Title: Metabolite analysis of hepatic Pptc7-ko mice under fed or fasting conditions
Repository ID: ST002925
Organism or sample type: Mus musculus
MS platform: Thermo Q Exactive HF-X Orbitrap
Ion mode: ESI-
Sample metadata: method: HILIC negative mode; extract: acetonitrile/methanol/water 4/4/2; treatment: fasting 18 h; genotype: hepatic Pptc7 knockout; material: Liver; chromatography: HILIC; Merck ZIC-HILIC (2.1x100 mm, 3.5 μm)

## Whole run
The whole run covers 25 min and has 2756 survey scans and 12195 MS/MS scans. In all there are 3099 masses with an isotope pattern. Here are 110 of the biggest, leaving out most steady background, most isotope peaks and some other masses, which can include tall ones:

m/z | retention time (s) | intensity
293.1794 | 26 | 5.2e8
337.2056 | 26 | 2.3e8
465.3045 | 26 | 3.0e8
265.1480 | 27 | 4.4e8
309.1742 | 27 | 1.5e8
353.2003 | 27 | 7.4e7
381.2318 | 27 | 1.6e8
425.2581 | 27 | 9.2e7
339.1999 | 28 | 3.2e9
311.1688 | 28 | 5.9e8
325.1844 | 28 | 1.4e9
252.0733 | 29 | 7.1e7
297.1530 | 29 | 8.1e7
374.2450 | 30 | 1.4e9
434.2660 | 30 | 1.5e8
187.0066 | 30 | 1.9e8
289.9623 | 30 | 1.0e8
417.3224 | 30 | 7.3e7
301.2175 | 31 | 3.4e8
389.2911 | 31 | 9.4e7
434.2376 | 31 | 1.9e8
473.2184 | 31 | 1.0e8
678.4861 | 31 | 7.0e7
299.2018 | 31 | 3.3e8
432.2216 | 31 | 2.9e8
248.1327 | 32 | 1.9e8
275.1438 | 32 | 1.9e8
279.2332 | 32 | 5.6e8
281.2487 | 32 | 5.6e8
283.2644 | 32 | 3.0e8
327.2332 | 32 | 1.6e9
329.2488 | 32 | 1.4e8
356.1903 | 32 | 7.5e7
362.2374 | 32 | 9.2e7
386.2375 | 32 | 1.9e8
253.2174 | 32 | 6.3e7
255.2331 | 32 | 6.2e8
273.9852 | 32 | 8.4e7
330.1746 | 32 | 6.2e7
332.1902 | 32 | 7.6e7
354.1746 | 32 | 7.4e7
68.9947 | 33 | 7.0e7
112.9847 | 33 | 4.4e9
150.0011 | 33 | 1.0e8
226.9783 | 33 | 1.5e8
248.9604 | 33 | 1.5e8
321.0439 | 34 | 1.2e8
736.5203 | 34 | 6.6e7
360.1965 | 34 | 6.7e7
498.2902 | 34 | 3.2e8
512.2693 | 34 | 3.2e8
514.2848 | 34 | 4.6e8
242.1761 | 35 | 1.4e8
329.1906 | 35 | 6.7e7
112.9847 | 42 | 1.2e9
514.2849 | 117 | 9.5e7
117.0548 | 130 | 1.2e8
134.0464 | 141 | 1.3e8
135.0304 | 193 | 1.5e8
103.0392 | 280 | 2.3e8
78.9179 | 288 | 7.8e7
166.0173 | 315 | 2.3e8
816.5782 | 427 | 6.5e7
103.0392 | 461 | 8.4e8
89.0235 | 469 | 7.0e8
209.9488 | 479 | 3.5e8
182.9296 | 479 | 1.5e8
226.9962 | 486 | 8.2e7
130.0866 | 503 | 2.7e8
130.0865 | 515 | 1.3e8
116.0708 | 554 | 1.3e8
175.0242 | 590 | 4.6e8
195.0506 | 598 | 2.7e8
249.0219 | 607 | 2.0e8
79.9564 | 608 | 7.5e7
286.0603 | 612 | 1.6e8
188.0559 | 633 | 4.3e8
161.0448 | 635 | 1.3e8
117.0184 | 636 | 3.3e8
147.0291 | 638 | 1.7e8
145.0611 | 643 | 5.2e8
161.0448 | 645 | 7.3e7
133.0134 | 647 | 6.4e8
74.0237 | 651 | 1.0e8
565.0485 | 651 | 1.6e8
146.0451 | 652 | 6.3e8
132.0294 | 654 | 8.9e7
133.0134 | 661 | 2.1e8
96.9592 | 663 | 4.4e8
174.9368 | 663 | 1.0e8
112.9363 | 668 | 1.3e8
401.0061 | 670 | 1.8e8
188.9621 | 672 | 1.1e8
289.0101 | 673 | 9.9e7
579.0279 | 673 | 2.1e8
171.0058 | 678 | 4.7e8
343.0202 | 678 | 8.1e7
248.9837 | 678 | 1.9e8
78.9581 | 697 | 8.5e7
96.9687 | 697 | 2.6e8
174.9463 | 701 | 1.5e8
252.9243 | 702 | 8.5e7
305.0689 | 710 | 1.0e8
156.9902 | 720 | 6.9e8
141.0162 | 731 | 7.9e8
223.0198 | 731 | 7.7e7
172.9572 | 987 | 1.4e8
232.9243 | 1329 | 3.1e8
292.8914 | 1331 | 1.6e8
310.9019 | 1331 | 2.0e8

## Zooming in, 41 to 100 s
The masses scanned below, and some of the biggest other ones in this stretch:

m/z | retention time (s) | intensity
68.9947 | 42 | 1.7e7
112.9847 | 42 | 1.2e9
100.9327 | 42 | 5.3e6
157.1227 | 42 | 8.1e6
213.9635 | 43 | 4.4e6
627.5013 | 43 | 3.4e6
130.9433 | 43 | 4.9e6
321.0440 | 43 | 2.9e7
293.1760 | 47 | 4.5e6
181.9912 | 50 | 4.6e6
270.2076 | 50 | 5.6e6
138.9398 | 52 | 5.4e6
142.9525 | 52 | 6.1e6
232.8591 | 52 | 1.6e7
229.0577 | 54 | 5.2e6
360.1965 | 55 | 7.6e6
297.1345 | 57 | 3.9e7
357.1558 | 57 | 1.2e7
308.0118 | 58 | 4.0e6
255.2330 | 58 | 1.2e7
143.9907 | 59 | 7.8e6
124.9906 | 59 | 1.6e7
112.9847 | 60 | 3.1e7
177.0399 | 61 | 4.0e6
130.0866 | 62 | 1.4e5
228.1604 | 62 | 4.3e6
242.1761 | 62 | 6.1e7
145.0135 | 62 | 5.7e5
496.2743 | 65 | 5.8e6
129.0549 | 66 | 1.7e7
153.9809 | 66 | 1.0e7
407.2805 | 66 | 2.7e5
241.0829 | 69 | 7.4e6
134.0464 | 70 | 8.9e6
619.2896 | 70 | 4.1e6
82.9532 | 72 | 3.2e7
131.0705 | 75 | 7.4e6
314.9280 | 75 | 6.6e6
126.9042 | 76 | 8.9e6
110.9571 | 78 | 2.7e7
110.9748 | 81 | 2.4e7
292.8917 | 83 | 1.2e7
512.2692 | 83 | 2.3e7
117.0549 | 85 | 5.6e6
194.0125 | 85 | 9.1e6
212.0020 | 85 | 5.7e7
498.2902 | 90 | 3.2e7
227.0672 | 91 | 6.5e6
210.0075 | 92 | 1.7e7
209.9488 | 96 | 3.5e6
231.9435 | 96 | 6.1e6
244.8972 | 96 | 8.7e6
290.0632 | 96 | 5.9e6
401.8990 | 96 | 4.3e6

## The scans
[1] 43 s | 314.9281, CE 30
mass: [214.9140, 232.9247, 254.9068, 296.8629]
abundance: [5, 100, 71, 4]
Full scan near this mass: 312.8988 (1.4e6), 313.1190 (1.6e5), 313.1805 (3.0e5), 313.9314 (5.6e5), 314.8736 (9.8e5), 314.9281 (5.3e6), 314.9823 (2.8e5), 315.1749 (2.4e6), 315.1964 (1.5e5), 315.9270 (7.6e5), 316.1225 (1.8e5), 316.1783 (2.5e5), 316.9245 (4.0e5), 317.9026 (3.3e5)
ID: Likely inorganic or metal-containing ion. (p = 0.80)

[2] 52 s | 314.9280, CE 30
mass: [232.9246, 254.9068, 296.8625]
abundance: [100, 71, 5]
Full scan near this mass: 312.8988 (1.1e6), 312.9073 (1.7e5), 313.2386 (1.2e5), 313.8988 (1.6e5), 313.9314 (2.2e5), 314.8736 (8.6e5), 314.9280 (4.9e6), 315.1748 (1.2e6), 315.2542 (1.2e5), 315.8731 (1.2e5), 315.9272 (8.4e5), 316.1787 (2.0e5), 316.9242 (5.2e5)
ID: Likely inorganic or metal-containing ion. (p = 0.80)

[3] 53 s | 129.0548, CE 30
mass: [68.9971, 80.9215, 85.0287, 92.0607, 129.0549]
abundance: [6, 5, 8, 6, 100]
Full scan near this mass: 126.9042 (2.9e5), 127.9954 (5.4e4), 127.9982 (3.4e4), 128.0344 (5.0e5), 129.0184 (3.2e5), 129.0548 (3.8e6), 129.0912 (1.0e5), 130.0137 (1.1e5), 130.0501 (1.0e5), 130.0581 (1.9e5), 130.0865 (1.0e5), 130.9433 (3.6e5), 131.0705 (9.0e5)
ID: Best ion formula, uncertain: C6H9O3-. (p = 0.54).
Peak assignments: 68.9971: C3HO2- loss of C3H8O; 85.0287: C4H5O2- loss of C2H4O; 129.0549: C6H9O3- (precursor)

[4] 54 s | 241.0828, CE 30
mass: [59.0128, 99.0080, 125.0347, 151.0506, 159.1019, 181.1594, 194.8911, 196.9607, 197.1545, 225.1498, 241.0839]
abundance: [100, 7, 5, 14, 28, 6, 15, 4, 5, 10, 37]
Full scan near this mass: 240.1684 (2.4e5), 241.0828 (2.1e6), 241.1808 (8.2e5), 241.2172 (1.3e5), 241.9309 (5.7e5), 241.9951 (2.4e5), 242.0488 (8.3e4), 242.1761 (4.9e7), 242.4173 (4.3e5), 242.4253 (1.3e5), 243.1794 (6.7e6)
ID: [M-H]- of C10H14N2O5; best candidate, uncertain: Thymidine, Cc1cn(C2CC(O)C(CO)O2)c(=O)[nH]c1=O. (p = 0.62).
Ranked candidates for C10H14N2O5 [M-H]-: Thymidine, Cc1cn(C2CC(O)C(CO)O2)c(=O)[nH]c1=O, p=0.62; COc1ccn(C2CC(O)C(CO)O2)c(=O)n1, p=0.03; other, p=0.35
Peak assignments: 59.0128: C2H3O2-; 99.0080: C4H3O3-; 125.0347: C5H5N2O2-; 151.0506: C7H7N2O2- loss of C3H6O3; 241.0839: C10H13N2O5- (precursor)

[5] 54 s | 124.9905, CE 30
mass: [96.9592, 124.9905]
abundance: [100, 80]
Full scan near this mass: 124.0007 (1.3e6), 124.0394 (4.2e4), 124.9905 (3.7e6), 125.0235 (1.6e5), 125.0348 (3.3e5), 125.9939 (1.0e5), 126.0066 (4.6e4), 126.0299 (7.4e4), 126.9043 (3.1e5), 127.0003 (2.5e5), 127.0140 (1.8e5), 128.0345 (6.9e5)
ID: C2H5O4S-; most likely C2H6O4S as [M-H]-. No structure assigned. A better scan would help confirm this. (p = 0.74).
Ranked candidates for C2H6O4S [M-H]-: Isethionic acid, O=S(=O)(O)CCO, p=0.34; Ethyl sulfate, CCOS(=O)(=O)O, p=0.13; other, p=0.53
Peak assignments: 96.9592: HO4S- loss of C2H4; 124.9905: C2H5O4S- (precursor)

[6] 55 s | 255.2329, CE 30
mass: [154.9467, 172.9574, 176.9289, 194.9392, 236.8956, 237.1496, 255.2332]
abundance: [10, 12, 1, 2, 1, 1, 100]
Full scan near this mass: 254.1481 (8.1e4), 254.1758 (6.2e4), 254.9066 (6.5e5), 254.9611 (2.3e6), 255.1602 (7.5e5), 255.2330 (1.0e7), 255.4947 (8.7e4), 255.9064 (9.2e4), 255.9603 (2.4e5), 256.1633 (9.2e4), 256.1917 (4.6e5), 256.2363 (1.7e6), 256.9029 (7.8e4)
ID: C16H31O2-; most likely C16H32O2 as [M-H]-. No structure assigned.

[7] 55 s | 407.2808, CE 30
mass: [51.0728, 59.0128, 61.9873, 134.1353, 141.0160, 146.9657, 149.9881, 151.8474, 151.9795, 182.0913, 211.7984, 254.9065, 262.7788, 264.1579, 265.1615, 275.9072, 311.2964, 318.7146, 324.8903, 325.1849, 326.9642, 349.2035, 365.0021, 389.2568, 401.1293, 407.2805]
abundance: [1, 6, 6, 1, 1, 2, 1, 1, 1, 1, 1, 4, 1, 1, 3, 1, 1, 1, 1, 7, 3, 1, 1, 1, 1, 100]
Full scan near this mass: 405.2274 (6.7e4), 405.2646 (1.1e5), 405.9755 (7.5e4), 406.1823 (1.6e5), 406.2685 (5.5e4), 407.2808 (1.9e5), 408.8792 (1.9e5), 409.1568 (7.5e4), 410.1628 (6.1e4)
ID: Best ion formula, uncertain: C24H39O5-.

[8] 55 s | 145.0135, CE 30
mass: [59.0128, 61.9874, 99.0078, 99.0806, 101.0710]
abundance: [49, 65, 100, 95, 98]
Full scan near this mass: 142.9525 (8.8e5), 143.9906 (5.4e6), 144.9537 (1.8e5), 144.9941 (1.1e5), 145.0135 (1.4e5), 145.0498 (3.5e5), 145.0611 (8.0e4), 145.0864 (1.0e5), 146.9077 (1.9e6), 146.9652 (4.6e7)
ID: Best ion formula, uncertain: C5H5O5-. A better scan would help confirm this. The spectrum may be mixed.

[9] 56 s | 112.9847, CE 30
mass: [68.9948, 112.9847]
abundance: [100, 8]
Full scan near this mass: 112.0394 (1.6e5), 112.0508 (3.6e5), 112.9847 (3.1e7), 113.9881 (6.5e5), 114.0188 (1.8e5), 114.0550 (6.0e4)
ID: Best ion formula, uncertain: C2F3O2-. The call may need more than this one scan. (p = 0.67).
Ranked candidates for C2HF3O2 [M-H]-: Trifluoroacetic acid, O=C(O)C(F)(F)F, p=0.50; other, p=0.50
Peak assignments: 68.9948: CF3- loss of CO2; 112.9847: C2F3O2- (precursor)

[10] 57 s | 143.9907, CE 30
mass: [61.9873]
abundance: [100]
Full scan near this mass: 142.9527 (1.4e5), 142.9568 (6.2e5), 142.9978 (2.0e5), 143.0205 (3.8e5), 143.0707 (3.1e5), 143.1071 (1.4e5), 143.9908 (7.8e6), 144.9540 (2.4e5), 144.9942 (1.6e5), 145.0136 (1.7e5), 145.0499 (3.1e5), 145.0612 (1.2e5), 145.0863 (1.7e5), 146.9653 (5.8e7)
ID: Likely inorganic or metal-containing ion. (p = 0.65)

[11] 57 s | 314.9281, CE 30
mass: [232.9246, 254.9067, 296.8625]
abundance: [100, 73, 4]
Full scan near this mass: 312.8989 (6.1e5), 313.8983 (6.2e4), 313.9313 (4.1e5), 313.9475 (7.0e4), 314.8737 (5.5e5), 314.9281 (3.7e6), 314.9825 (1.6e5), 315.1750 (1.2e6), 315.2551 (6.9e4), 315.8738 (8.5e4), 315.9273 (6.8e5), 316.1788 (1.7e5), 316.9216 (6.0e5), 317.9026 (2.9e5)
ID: Likely inorganic or metal-containing ion. (p = 0.80)

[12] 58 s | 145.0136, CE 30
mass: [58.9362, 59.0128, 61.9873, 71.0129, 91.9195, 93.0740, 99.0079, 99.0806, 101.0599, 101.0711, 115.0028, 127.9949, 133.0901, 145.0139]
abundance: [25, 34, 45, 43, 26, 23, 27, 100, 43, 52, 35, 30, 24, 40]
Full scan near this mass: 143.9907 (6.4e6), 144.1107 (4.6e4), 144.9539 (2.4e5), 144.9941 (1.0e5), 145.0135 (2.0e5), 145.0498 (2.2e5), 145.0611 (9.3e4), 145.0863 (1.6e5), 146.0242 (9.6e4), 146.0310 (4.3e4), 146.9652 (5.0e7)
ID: The ion is C5H5O5-. The spectrum may be mixed.

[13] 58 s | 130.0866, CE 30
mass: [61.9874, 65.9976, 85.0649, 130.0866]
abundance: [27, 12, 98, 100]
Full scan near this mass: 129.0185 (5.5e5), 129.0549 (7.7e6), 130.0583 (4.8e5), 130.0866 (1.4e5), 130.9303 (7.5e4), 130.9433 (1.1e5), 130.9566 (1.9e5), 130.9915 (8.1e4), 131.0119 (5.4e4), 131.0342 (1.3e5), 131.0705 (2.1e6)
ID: Best ion formula, uncertain: C6H12NO2-. A better scan would help confirm this. (p = 0.87) The spectrum may be mixed.
Peak assignments: 85.0649: C5H9O- loss of CH3NO; 130.0866: C6H12NO2- (precursor)

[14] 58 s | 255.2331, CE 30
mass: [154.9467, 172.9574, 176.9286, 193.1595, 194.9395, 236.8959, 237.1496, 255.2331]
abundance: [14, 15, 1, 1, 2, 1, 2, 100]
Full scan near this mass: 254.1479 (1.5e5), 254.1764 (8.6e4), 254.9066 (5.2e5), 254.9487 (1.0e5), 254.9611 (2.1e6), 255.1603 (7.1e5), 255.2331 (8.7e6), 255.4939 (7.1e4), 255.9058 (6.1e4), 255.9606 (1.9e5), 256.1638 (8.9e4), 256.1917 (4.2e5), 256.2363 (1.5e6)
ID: C16H31O2-; most likely C16H32O2 as [M-H]-. No structure assigned.

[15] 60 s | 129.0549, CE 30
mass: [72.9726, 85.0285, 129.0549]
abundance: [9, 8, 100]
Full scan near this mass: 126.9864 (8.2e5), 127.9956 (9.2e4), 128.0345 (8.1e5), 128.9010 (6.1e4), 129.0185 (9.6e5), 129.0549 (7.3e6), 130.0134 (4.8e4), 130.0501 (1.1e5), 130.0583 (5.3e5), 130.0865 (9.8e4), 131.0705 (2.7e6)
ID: Best ion formula, uncertain: C6H9O3-. A better scan would help confirm this.

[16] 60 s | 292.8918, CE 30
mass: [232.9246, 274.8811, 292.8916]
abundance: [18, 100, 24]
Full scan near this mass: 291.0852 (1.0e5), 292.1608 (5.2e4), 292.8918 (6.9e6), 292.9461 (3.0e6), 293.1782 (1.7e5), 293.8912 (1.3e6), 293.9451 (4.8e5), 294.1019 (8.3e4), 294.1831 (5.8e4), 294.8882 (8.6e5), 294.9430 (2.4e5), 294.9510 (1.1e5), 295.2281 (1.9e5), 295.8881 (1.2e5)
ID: Likely inorganic or metal-containing ion. A better scan would help confirm this. (p = 0.78)

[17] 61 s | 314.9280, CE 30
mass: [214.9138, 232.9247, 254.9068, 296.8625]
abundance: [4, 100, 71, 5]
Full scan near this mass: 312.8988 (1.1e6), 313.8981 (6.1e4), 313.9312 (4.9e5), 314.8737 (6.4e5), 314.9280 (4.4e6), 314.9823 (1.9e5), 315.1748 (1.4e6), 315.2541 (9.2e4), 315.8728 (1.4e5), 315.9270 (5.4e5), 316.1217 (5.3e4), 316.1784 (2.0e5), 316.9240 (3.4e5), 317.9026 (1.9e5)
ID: Likely inorganic or metal-containing ion. (p = 0.80)

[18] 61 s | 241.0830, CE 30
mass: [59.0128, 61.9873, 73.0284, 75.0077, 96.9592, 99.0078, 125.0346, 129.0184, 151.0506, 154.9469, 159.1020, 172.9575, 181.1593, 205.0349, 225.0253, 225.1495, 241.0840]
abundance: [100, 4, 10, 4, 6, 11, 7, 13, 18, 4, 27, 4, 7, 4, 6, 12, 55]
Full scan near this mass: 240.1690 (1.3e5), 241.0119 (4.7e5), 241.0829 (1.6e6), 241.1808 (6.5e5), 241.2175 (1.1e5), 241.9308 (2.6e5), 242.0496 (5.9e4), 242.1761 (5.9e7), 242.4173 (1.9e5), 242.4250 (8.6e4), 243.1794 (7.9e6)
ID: Formula candidates: C10H13N2O5-, score 0.70; C8H18O6P-, score 0.19. If right, neutral C10H14N2O5, [M-H]-. Under C10H13N2O5-: fragment formulas: 151.0506 C7H7N2O2-, 129.0184 C5H5O4-, 125.0346 C5H5N2O2-, 99.0078 C4H3O3-, 75.0077 C2H3O3-, 73.0284 C3H5O2-, 59.0128 C2H3O2-. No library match.

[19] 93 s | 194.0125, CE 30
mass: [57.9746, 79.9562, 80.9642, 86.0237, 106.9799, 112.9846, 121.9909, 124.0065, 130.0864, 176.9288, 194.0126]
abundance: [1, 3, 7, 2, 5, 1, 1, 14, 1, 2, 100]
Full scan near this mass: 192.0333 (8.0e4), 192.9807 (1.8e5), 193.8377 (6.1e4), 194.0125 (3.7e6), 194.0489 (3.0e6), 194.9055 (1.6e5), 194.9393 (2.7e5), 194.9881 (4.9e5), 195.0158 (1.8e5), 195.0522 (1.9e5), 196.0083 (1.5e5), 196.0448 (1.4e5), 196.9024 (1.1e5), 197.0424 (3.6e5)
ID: C5H8NO5S-; most likely C5H9NO5S as [M-H]-. No structure assigned. (p = 0.93). Likely class: Organic sulfonic acids and derivatives.
Ranked candidates for C5H9NO5S [M-H]-: 2-(2-oxopropanoylamino)ethanesulfonic acid, CC(=O)C(=O)NCCS(=O)(=O)O (in silico), p=0.22; other, p=0.78
Peak assignments: 57.9746: CNS-; 80.9642: HO3S-; 86.0237: C3H4NO2-; 106.9799: C2H3O3S- loss of C3H5NO2; 121.9909: C2H4NO3S- loss of C3H4O2; 124.0065: C2H6NO3S- loss of C3H2O2; 194.0126: C5H8NO5S- (precursor)

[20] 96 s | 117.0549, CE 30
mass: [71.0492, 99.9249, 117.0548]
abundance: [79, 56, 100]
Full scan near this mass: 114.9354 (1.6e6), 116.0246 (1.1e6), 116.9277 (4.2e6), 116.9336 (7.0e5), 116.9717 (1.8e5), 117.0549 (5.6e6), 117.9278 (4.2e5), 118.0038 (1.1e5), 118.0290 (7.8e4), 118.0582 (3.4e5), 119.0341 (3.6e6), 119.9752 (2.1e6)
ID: The ion is C5H9O3-. (p = 1.00).
Peak assignments: 71.0492: C4H7O- loss of CH2O2; 117.0548: C5H9O3- (precursor)

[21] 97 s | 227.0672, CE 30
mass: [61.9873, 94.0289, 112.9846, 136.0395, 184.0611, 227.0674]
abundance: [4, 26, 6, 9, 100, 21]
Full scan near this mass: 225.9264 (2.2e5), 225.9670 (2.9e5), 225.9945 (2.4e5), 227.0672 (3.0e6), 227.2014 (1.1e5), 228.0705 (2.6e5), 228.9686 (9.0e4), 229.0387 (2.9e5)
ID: Putatively deoxyuridine (C9H12N2O5, [M-H]-): O=c1nc(O)ccn1C1CC(O)C(CO)O1.
Peak assignments: 94.0289: C5H4NO-; 136.0395: C7H6NO2- loss of C2H5NO3; 184.0611: C8H10NO4- loss of HNCO; 227.0674: C9H11N2O5- (precursor)

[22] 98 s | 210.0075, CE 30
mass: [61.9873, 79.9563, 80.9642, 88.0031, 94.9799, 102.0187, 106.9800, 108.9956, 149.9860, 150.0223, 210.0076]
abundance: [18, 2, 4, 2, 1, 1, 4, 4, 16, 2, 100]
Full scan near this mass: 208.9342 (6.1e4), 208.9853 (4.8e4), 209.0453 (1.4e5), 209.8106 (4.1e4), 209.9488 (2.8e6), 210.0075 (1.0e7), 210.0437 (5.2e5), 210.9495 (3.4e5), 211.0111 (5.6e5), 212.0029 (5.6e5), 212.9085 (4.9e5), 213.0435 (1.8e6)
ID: The ion is C5H8NO6S-. (p = 1.00).
Peak assignments: 80.9642: HO3S-; 88.0031: C2H2NO3-; 94.9799: CH3O3S-; 102.0187: C3H4NO3-; 106.9800: C2H3O3S-; 108.9956: C2H5O3S-; 149.9860: C3H4NO4S- loss of C2H4O2; 210.0076: C5H8NO6S- (precursor)

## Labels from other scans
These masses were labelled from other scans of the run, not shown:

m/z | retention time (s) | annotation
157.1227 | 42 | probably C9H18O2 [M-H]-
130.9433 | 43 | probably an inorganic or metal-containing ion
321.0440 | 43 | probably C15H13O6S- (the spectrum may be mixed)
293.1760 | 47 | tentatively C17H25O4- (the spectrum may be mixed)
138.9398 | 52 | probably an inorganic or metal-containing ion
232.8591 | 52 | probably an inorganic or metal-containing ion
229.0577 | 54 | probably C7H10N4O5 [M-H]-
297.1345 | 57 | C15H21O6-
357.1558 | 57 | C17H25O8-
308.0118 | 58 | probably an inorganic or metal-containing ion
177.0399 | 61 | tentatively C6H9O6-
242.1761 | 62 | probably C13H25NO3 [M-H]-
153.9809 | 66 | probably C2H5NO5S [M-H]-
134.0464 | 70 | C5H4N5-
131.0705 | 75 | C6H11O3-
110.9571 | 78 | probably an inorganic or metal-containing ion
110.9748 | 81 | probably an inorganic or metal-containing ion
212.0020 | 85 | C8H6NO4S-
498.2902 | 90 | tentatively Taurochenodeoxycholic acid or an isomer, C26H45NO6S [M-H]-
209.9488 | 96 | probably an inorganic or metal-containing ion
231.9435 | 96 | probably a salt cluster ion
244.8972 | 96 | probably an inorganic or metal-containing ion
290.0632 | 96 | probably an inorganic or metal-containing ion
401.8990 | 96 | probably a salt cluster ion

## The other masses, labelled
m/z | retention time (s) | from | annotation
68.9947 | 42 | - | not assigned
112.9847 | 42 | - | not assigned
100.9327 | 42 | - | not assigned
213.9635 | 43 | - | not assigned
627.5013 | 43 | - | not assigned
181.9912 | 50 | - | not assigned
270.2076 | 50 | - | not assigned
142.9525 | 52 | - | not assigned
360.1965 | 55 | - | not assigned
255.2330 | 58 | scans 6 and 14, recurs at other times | probably C16H32O2 [M-H]- (perhaps background, or a peak's tail)
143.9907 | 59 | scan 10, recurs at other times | probably an inorganic or metal-containing ion (perhaps background, or a peak's tail)
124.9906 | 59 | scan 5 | probably C2H6O4S [M-H]-
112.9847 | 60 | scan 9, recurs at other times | tentatively C2F3O2- (perhaps background, or a peak's tail)
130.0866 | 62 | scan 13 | tentatively C6H12NO2- (the spectrum may be mixed)
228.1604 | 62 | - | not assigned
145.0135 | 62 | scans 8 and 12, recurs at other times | tentatively C5H5O5- (the spectrum may be mixed) (perhaps background, or a peak's tail)
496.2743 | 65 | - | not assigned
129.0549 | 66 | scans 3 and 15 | tentatively C6H9O3-
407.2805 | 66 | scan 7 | tentatively C24H39O5-
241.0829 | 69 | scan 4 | tentatively Thymidine, C10H14N2O5 [M-H]-
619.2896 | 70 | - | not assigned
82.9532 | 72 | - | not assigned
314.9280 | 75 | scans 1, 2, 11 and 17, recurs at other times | probably an inorganic or metal-containing ion (perhaps background, or a peak's tail)
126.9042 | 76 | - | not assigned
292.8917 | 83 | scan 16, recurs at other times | probably an inorganic or metal-containing ion (perhaps background, or a peak's tail)
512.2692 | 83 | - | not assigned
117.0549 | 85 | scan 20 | C5H9O3-
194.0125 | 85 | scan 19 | probably C5H9NO5S [M-H]-
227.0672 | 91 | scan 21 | putatively deoxyuridine, C9H12N2O5 [M-H]-
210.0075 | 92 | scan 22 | C5H8NO6S-